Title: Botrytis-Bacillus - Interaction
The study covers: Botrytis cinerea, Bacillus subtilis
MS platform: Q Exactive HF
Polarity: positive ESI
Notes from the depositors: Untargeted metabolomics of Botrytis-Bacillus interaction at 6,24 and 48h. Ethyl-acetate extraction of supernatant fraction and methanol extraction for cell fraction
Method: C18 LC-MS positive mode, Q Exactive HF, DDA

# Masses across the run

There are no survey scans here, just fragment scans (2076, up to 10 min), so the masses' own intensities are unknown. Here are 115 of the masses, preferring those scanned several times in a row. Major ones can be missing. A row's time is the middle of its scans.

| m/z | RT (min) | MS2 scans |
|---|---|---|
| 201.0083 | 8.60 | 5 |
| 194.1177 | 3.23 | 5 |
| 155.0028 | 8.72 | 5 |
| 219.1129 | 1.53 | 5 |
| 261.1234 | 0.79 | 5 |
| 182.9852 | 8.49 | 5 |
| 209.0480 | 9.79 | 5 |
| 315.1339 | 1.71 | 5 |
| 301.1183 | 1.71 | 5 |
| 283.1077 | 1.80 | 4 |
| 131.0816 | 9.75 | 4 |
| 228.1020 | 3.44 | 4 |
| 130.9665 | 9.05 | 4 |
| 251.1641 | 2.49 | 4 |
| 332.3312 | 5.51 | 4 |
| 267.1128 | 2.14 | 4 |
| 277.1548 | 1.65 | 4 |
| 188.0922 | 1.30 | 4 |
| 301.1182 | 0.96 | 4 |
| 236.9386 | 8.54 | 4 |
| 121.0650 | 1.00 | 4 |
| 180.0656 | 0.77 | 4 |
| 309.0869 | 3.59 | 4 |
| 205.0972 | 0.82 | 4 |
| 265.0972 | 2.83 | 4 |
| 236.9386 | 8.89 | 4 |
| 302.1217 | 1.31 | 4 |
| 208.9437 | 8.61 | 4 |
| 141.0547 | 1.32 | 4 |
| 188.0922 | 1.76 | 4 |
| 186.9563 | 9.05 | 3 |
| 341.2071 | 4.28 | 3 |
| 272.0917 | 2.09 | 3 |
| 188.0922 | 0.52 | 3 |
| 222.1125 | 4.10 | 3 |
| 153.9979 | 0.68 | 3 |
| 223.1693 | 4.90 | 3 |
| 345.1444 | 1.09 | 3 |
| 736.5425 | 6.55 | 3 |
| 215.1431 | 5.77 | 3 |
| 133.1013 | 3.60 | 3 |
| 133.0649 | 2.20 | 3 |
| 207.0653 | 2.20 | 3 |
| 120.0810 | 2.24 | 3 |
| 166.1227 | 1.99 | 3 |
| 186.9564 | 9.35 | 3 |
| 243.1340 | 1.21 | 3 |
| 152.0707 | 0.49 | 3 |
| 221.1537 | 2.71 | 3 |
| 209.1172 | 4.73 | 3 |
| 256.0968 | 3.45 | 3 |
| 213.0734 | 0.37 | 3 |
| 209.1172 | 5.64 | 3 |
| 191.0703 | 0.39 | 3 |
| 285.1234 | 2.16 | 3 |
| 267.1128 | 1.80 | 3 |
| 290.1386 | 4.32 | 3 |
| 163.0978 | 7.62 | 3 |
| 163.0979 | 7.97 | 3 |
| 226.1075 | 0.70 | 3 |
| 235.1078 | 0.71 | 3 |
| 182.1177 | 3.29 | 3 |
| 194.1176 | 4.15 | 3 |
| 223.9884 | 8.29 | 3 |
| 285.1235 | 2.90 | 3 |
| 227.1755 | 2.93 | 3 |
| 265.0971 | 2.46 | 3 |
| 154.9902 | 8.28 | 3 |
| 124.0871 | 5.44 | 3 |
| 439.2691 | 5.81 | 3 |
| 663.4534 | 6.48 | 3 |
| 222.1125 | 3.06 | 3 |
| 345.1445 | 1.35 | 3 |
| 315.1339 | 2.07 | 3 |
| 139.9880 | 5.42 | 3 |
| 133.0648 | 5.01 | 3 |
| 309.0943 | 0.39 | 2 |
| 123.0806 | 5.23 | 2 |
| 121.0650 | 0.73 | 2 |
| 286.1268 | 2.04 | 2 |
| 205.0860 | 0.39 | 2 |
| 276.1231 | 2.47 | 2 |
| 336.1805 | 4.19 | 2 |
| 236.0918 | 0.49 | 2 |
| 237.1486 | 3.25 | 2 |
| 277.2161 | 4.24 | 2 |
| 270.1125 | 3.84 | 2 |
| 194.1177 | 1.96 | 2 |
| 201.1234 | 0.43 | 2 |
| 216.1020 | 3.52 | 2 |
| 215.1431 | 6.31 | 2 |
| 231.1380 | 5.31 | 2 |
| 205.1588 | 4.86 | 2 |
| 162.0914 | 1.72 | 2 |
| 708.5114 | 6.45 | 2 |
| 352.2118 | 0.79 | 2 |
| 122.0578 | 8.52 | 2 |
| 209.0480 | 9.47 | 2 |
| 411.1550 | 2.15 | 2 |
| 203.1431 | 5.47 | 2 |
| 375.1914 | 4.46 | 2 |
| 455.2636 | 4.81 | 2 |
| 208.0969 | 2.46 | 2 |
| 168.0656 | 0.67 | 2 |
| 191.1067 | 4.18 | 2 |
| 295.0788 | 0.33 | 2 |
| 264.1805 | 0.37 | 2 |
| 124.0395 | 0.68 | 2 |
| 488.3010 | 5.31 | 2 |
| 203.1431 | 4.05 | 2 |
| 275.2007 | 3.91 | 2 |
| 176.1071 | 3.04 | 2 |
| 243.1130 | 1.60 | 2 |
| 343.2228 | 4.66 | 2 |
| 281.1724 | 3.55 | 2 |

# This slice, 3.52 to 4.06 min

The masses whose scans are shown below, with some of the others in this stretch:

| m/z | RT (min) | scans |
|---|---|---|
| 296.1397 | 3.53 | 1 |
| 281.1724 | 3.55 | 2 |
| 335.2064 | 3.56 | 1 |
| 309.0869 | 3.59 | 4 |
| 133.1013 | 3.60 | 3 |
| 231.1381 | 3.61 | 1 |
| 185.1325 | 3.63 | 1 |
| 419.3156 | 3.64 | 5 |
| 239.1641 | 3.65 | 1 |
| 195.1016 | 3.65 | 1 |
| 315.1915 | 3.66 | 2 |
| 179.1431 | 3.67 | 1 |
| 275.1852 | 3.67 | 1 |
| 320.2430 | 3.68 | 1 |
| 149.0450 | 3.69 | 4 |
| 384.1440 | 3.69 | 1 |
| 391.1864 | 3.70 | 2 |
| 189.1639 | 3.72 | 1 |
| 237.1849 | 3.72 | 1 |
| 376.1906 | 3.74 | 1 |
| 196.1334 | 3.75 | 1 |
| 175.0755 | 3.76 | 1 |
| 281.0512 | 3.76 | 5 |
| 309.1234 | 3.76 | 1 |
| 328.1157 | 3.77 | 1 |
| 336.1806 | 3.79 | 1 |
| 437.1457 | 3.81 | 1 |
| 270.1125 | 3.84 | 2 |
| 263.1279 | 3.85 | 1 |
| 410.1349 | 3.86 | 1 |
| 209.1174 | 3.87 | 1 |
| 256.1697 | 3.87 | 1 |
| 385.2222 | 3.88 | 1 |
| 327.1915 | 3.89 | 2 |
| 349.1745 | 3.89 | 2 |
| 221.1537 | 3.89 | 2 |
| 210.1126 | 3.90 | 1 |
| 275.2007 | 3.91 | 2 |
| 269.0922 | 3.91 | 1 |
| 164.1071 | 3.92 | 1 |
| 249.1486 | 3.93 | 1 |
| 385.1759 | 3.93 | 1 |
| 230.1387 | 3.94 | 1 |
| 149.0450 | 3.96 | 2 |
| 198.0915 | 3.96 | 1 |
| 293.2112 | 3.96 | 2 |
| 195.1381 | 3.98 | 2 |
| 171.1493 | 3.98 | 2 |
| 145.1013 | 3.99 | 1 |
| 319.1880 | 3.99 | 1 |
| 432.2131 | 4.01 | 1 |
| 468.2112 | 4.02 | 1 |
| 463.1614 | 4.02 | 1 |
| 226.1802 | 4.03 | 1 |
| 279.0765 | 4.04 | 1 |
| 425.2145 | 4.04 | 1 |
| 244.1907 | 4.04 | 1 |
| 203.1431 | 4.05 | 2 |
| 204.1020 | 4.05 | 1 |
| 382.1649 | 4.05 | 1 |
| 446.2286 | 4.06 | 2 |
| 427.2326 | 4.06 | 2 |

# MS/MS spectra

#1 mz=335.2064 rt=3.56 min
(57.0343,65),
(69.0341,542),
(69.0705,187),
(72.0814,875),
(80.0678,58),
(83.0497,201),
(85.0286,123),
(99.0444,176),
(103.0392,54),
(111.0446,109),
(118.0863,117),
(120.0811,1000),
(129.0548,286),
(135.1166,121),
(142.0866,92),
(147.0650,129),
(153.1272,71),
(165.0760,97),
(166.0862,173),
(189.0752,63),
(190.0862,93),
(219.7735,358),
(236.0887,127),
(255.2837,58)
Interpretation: Small ions: 165.0760 C6H13O5+, 153.1272 C10H17O+, 142.0866 C7H12NO2+, 135.1166 C10H15+, 129.0548 C6H9O3+, 120.0811 C8H10N+, 118.0863 C5H12NO2+, 111.0446 C6H7O2+, 103.0392 C4H7O3+, 99.0444 C5H7O2+, 85.0286 C4H5O2+, 83.0497 C5H7O+, 72.0814 C4H10N+, 69.0341 C4H5O+. No formula scored well. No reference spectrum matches.

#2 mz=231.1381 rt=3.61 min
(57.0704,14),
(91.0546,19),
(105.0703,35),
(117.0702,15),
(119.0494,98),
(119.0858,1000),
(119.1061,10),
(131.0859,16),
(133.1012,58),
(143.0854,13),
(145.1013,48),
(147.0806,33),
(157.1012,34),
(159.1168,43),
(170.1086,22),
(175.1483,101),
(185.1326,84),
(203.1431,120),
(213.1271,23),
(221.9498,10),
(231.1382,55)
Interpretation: Ion formula C15H19O2+; adduct and structure open. Estimated probability 1.00.
Annotated peaks:
  231.1382 = C15H19O2+ (precursor)
  203.1431 = C14H19O+ loss of CO
  185.1326 = C14H17+ loss of CH2O2
  175.1483 = C13H19+ loss of C2O2
  159.1168 = C12H15+ loss of C3H4O2
  145.1013 = C11H13+ loss of C4H6O2
  133.1012 = C10H13+ loss of C5H6O2
  119.0858 = C9H11+
  119.0494 = C8H7O+

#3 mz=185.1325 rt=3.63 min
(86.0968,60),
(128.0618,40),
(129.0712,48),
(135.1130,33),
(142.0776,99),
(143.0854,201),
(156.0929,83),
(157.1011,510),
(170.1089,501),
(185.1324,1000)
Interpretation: The ion is best explained as C14H17+.
Annotated peaks:
  185.1324 = C14H17+ (precursor)
  170.1089 = C13H14+•
  157.1011 = C12H13+ loss of C2H4
  156.0929 = C12H12+•
  143.0854 = C11H11+ loss of C3H6
  142.0776 = C11H10+•

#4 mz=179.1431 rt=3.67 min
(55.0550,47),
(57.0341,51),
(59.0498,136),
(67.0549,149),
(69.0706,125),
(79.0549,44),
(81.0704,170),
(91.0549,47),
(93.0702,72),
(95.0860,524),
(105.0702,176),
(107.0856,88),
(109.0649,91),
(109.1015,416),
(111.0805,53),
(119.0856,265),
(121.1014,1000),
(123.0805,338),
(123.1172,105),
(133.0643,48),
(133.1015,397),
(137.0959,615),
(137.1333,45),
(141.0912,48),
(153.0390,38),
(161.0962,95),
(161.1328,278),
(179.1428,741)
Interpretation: Ion formula C12H19O+; adduct and structure open. Estimated probability 1.00.
Annotated peaks:
  179.1428 = C12H19O+ (precursor)
  161.1328 = C12H17+ loss of H2O
  137.1333 = C10H17+ loss of C2H2O
  137.0959 = C9H13O+ loss of C3H6
  133.1015 = C10H13+ loss of C2H6O
  123.1172 = C9H15+ loss of C3H4O
  123.0805 = C8H11O+ loss of C4H8
  121.1014 = C9H13+ loss of C3H6O
  119.0856 = C9H11+ loss of C3H8O
  111.0805 = C7H11O+ loss of C5H8
  109.1015 = C8H13+ loss of C4H6O
  109.0649 = C7H9O+ loss of C5H10
  107.0856 = C8H11+ loss of C4H8O
  105.0702 = C8H9+ loss of C4H10O
  95.0860 = C7H11+ loss of C5H8O
  93.0702 = C7H9+ loss of C5H10O
  91.0549 = C7H7+ loss of C5H12O
  81.0704 = C6H9+ loss of C6H10O
  79.0549 = C6H7+
  69.0706 = C5H9+
  67.0549 = C5H7+
  59.0498 = C3H7O+
  57.0341 = C3H5O+
  55.0550 = C4H7+

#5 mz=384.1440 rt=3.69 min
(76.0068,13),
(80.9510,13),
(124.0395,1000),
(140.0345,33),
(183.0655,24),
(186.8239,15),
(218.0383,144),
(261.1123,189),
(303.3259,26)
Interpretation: Best ion formula, uncertain: C21H22NO6+. This scan alone may not settle the call. Estimated probability 0.72.
Annotated peaks:
  261.1123 = C15H17O4+
  124.0395 = C6H6NO2+

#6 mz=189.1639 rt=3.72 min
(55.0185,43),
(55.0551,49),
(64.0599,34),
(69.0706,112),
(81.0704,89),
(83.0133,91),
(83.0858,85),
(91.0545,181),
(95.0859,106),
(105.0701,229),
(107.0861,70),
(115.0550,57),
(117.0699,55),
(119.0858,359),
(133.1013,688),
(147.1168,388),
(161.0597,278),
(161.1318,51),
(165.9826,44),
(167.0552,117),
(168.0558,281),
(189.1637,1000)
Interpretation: Ion formula C14H21+; adduct and structure open. Estimated probability 1.00.
Annotated peaks:
  189.1637 = C14H21+ (precursor)
  147.1168 = C11H15+ loss of C3H6
  133.1013 = C10H13+ loss of C4H8
  119.0858 = C9H11+ loss of C5H10
  117.0699 = C9H9+ loss of C5H12
  107.0861 = C8H11+ loss of C6H10
  105.0701 = C8H9+ loss of C6H12
  95.0859 = C7H11+ loss of C7H10
  91.0545 = C7H7+ loss of C7H14
  83.0858 = C6H11+
  81.0704 = C6H9+
  69.0706 = C5H9+
  55.0551 = C4H7+

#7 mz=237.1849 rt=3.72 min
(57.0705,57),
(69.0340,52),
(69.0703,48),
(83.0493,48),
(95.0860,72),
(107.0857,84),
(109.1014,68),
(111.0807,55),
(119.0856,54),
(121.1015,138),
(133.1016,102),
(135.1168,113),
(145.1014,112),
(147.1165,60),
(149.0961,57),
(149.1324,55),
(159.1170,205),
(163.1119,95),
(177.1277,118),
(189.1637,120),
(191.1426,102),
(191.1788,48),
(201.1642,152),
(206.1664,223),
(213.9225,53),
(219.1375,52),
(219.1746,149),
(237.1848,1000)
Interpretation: Ion formula C15H25O2+; adduct and structure open. Estimated probability 1.00.
Annotated peaks:
  237.1848 = C15H25O2+ (precursor)
  219.1746 = C15H23O+ loss of H2O
  206.1664 = C14H22O+•
  201.1642 = C15H21+ loss of 2 H2O
  191.1788 = C14H23+ loss of CH2O2
  191.1426 = C13H19O+ loss of C2H6O
  189.1637 = C14H21+ loss of CH4O2
  177.1277 = C12H17O+ loss of C3H8O
  163.1119 = C11H15O+ loss of C4H10O
  159.1170 = C12H15+
  149.1324 = C11H17+ loss of C4H8O2
  149.0961 = C10H13O+ loss of C5H12O
  147.1165 = C11H15+ loss of C4H10O2
  135.1168 = C10H15+
  133.1016 = C10H13+
  121.1015 = C9H13+
  119.0856 = C9H11+
  111.0807 = C7H11O+
  109.1014 = C8H13+
  107.0857 = C8H11+
  95.0860 = C7H11+
  83.0493 = C5H7O+
  69.0703 = C5H9+
  69.0340 = C4H5O+
  57.0705 = C4H9+

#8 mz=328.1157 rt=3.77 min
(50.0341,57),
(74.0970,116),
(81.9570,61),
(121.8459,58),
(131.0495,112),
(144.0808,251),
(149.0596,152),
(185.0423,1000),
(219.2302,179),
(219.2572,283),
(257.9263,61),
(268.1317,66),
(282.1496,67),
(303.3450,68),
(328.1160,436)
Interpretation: Ion formula C16H19NNaO5+; adduct and structure open. Another ion of the same compound would help confirm this. Estimated probability 0.91.
Annotated peaks:
  328.1160 = C16H19NNaO5+ (precursor)
  185.0423 = C6H10NaO5+
  149.0596 = C9H9O2+
  144.0808 = C10H10N+
  131.0495 = C9H7O+
  74.0970 = C4H12N+

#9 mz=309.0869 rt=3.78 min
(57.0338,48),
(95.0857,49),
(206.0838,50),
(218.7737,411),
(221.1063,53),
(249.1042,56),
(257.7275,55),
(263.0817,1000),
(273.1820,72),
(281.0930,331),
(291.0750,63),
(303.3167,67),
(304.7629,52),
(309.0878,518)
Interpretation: Likely formula C17H12N2O4 ([M+H]+, ion C17H13N2O4+). This scan alone may not settle the call. Estimated probability 0.83.
Candidates for C17H12N2O4 [M+H]+, with the chance of each:
  Flazin, O=C(O)c1cc2c([nH]c3ccccc32)c(-c2ccc(CO)o2)n1, p=0.38
  something else, p=0.62
Annotated peaks:
  309.0878 = C17H13N2O4+ (precursor)
  281.0930 = C16H13N2O3+ loss of CO
  263.0817 = C16H11N2O2+ loss of CH2O2
  57.0338 = C3H5O+

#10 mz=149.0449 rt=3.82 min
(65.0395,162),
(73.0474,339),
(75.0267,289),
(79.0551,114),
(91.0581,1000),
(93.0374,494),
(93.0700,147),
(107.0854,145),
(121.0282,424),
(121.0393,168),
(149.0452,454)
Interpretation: Best ion formula, uncertain: C5H9O5+. This scan alone may not settle the call. Some main peaks are unassigned, so the spectrum may be mixed.

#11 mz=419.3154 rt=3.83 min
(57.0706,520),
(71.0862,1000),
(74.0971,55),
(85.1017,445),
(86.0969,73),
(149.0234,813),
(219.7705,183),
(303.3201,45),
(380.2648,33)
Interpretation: Likely formula C26H42O4 ([M+H]+, ion C26H43O4+). Estimated probability 0.97. Likely class: Benzene and substituted derivatives.
Annotated peaks:
  149.0234 = C8H5O3+
  85.1017 = C6H13+
  71.0862 = C5H11+
  57.0706 = C4H9+

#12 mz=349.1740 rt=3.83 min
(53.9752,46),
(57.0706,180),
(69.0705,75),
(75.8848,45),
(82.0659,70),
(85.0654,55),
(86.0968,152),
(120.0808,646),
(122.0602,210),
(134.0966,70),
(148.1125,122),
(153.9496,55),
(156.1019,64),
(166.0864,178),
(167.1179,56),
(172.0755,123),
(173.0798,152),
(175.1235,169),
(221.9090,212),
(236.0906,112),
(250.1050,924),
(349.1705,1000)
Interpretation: Small ions: 167.1179 C9H15N2O+, 156.1019 C8H14NO2+, 148.1125 C10H14N+, 134.0966 C9H12N+, 122.0602 C7H8NO+, 120.0808 C8H10N+, 86.0968 C5H12N+, 85.0654 C5H9O+, 69.0705 C5H9+. No formula scored well. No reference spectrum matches.

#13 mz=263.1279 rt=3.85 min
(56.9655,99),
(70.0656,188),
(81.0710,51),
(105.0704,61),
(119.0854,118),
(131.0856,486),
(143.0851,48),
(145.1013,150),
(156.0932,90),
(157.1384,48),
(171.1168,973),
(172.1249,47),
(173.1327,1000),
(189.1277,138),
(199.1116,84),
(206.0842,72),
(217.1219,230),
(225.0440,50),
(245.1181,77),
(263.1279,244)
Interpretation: C15H19O4+ fits the precursor's mass; [M+H]+ of C15H18O4. Structure not assigned.
Annotated peaks:
  263.1279 = C15H19O4+ (precursor)
  245.1181 = C15H17O3+ loss of H2O
  217.1219 = C14H17O2+ loss of CH2O2
  199.1116 = C14H15O+ loss of CH2O2 + H2O
  189.1277 = C13H17O+ loss of C2H2O3
  173.1327 = C13H17+ loss of C2H2O4
  171.1168 = C13H15+ loss of C2H4O4
  145.1013 = C11H13+
  143.0851 = C11H11+
  131.0856 = C10H11+
  119.0854 = C9H11+
  105.0704 = C8H9+
  81.0710 = C6H9+

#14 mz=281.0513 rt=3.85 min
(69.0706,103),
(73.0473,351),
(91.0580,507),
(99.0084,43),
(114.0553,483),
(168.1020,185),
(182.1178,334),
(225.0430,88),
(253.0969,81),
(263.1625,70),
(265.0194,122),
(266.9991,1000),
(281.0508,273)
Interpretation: Likely siloxane background ion. Estimated probability 0.95.

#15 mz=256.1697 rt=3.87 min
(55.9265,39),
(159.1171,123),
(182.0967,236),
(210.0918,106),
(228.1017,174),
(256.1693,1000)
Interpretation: Ion formula C17H22NO+; adduct and structure open. Estimated probability 0.96.
Annotated peaks:
  256.1693 = C17H22NO+ (precursor)
  182.0967 = C13H12N+ loss of C4H10O
  159.1171 = C12H15+ loss of C5H7NO

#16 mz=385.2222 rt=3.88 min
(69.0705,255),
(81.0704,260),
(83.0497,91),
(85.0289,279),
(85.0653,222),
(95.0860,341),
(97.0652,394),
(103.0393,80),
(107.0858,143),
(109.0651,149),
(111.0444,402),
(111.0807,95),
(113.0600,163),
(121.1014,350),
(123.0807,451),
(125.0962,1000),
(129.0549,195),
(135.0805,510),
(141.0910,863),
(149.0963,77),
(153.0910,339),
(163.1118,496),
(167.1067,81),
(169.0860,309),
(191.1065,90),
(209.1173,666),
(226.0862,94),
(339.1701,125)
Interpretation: Likely formula C20H32O7 ([M+H]+, ion C20H33O7+). Estimated probability 0.95.
Candidates for C20H32O7 [M+H]+, with the chance of each:
  CCCCC(O)C=CC(=O)OC1C(C)OC2(CO)CC(C)C(=O)OC2C1C, p=0.11
  Botcinin E, CCCCC(O)C=CC(=O)OC1C(C)OC2(C)C(O)C(C)C(=O)OC2C1C, p=0.07
  something else, p=0.82
Annotated peaks:
  209.1173 = C12H17O3+
  191.1065 = C12H15O2+
  169.0860 = C9H13O3+
  167.1067 = C10H15O2+
  163.1118 = C11H15O+
  153.0910 = C9H13O2+
  149.0963 = C10H13O+
  141.0910 = C8H13O2+
  135.0805 = C9H11O+
  129.0549 = C6H9O3+
  125.0962 = C8H13O+
  123.0807 = C8H11O+
  121.1014 = C9H13+
  113.0600 = C6H9O2+
  111.0807 = C7H11O+
  111.0444 = C6H7O2+
  109.0651 = C7H9O+
  107.0858 = C8H11+
  103.0393 = C4H7O3+
  97.0652 = C6H9O+
  95.0860 = C7H11+
  85.0653 = C5H9O+
  85.0289 = C4H5O2+
  83.0497 = C5H7O+
  81.0704 = C6H9+
  69.0705 = C5H9+

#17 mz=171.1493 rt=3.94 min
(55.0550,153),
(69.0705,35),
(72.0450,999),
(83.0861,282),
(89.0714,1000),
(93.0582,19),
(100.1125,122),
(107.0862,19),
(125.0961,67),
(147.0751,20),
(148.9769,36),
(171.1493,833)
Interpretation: Likely formula C9H18N2O ([M+H]+, ion C9H19N2O+). Estimated probability 0.90.
Candidates for C9H18N2O [M+H]+, with the chance of each:
  3-Cyclohexyl-1,1-dimethylurea, CN(C)C(=O)NC1CCCCC1, p=0.28
  something else, p=0.72
Annotated peaks:
  171.1493 = C9H19N2O+ (precursor)
  125.0961 = C8H13O+ loss of CH6N2
  100.1125 = C6H14N+ loss of C3H5NO
  89.0714 = C3H9N2O+ loss of C6H10
  83.0861 = C6H11+ loss of C3H8N2O
  72.0450 = C3H6NO+ loss of C6H13N
  55.0550 = C4H7+

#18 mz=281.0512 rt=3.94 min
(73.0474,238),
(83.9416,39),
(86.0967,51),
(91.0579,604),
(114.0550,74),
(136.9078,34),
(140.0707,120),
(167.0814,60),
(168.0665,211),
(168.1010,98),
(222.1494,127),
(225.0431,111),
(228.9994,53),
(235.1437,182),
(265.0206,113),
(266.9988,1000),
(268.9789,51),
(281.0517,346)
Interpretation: Likely siloxane background ion. Estimated probability 0.95.

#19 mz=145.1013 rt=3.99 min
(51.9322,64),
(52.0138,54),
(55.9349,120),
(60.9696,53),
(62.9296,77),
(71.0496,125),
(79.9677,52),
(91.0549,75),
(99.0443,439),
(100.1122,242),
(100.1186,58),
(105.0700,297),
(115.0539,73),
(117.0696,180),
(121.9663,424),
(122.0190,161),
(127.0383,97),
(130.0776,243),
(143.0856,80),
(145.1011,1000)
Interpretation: Ion formula C11H13+; adduct and structure open. This scan alone may not settle the call.

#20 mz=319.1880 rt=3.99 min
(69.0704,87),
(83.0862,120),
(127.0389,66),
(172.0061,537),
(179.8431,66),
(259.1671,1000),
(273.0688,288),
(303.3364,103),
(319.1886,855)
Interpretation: Best ion formula, uncertain: C17H28NaO4+. Estimated probability 0.68.
Annotated peaks:
  319.1886 = C17H28NaO4+ (precursor)
  259.1671 = C15H24NaO2+ loss of C2H4O2
  127.0389 = C6H7O3+
  83.0862 = C6H11+
  69.0704 = C5H9+

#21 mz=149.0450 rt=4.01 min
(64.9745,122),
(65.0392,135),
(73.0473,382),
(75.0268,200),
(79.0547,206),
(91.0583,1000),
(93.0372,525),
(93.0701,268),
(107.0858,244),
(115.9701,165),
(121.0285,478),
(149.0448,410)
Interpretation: Small ions: 79.0547 C6H7+. No formula scored well. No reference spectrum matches.

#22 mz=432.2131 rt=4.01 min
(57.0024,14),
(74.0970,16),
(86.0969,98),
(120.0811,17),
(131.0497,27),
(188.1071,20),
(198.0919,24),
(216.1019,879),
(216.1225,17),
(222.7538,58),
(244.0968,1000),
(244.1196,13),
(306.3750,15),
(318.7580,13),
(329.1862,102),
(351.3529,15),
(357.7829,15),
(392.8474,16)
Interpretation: Best ion formula, uncertain: C22H30N3O6+. Estimated probability 0.65.
Annotated peaks:
  329.1862 = C19H25N2O3+
  244.0968 = C14H14NO3+
  216.1019 = C13H14NO2+
  86.0969 = C5H12N+

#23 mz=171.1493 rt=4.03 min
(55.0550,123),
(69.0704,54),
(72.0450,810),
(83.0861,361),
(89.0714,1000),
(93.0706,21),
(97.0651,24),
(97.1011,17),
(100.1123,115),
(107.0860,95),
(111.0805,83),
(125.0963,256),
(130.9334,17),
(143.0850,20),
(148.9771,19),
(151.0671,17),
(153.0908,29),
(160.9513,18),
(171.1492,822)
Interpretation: Likely formula C9H18N2O ([M+H]+, ion C9H19N2O+). Estimated probability 0.90.
Candidates for C9H18N2O [M+H]+, with the chance of each:
  3-Cyclohexyl-1,1-dimethylurea, CN(C)C(=O)NC1CCCCC1, p=0.48
  something else, p=0.52
Annotated peaks:
  171.1492 = C9H19N2O+ (precursor)
  125.0963 = C8H13O+ loss of CH6N2
  111.0805 = C7H11O+ loss of C2H8N2
  107.0860 = C8H11+
  100.1123 = C6H14N+ loss of C3H5NO
  89.0714 = C3H9N2O+ loss of C6H10
  83.0861 = C6H11+ loss of C3H8N2O
  72.0450 = C3H6NO+ loss of C6H13N
  69.0704 = C5H9+
  55.0550 = C4H7+

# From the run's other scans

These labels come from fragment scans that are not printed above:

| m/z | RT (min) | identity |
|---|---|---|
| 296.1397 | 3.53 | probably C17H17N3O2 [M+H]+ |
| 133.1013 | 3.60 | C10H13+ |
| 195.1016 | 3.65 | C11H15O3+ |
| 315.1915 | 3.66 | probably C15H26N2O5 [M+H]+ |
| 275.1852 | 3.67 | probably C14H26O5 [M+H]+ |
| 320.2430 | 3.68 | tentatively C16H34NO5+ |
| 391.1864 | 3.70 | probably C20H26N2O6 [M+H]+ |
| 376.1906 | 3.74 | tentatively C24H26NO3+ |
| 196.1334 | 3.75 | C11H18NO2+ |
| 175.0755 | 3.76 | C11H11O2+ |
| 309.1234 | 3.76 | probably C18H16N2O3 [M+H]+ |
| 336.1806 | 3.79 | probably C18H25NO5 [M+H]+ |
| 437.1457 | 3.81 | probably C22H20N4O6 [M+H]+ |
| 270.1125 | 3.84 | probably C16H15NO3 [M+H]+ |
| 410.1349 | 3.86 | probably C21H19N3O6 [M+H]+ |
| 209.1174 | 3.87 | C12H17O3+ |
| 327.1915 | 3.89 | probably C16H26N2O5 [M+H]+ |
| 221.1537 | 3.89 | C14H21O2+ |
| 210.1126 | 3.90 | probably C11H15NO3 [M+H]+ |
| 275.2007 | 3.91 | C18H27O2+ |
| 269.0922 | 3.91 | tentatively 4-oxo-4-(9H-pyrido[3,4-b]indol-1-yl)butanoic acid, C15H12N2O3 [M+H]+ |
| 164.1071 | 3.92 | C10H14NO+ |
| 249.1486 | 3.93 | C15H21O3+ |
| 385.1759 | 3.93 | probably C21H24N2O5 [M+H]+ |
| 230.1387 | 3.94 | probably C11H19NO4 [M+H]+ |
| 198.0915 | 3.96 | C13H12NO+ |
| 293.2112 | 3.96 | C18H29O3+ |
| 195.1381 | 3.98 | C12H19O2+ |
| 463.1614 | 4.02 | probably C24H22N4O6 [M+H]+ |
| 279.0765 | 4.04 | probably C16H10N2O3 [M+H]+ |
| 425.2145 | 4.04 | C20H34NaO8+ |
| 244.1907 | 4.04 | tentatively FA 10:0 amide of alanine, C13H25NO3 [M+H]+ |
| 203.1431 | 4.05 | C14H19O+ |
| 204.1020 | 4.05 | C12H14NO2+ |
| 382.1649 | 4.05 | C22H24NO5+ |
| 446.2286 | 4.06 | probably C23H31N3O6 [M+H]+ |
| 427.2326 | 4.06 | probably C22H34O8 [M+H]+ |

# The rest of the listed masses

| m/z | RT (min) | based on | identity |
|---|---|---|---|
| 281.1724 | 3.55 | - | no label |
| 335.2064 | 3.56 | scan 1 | no label |
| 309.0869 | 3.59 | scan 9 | probably C17H12N2O4 [M+H]+ |
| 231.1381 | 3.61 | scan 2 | C15H19O2+ |
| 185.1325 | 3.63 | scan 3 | C14H17+ |
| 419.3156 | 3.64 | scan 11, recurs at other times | probably C26H42O4 [M+H]+ (perhaps background, or a peak's tail) |
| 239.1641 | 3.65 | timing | probably [M+H-2H2O]+ of the molecule that gives 275.1852 (C14H26O5) |
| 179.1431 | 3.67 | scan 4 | C12H19O+ |
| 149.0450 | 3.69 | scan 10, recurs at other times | tentatively C5H9O5+ (the spectrum may be mixed) (perhaps background, or a peak's tail) |
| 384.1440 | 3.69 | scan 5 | tentatively C21H22NO6+ |
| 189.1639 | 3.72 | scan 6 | C14H21+ |
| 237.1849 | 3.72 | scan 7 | C15H25O2+ |
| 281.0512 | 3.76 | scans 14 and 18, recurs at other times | probably a siloxane background ion (perhaps background, or a peak's tail) |
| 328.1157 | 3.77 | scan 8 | probably C16H19NNaO5+ |
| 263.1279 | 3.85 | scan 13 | probably C15H18O4 [M+H]+ |
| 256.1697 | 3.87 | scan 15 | C17H22NO+ |
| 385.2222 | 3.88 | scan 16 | probably C20H32O7 [M+H]+ |
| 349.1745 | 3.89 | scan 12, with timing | probably [M+Na]+ of the molecule that gives 327.1915 (C16H26N2O5) |
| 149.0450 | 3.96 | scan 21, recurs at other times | no label (perhaps background, or a peak's tail) |
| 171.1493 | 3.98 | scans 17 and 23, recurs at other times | probably C9H18N2O [M+H]+ (perhaps background, or a peak's tail) |
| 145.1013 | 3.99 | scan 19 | probably C11H13+ |
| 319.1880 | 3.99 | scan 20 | tentatively C17H28NaO4+ |
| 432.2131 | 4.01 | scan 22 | tentatively C22H30N3O6+ |
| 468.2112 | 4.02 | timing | probably [M+Na]+ of the molecule that gives 446.2286 (C23H31N3O6) |
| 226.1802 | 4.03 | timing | probably [M+H-H2O]+ of the molecule that gives 244.1907 (tentatively FA 10:0 amide of alanine) |

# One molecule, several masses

- At 3.67 min, 2 masses probably come from one molecule, C14H26O5: 275.1852 [M+H]+ and 239.1641 [M+H-2H2O]+.
- At 3.89 min, 2 masses probably come from one molecule, C16H26N2O5: 327.1915 [M+H]+ and 349.1745 [M+Na]+.
- At 4.04 min, 2 masses probably come from one molecule, tentatively FA 10:0 amide of alanine (C13H25NO3): 244.1907 [M+H]+ and 226.1802 [M+H-H2O]+.
- At 4.06 min, 2 masses probably come from one molecule, C23H31N3O6: 446.2286 [M+H]+ and 468.2112 [M+Na]+.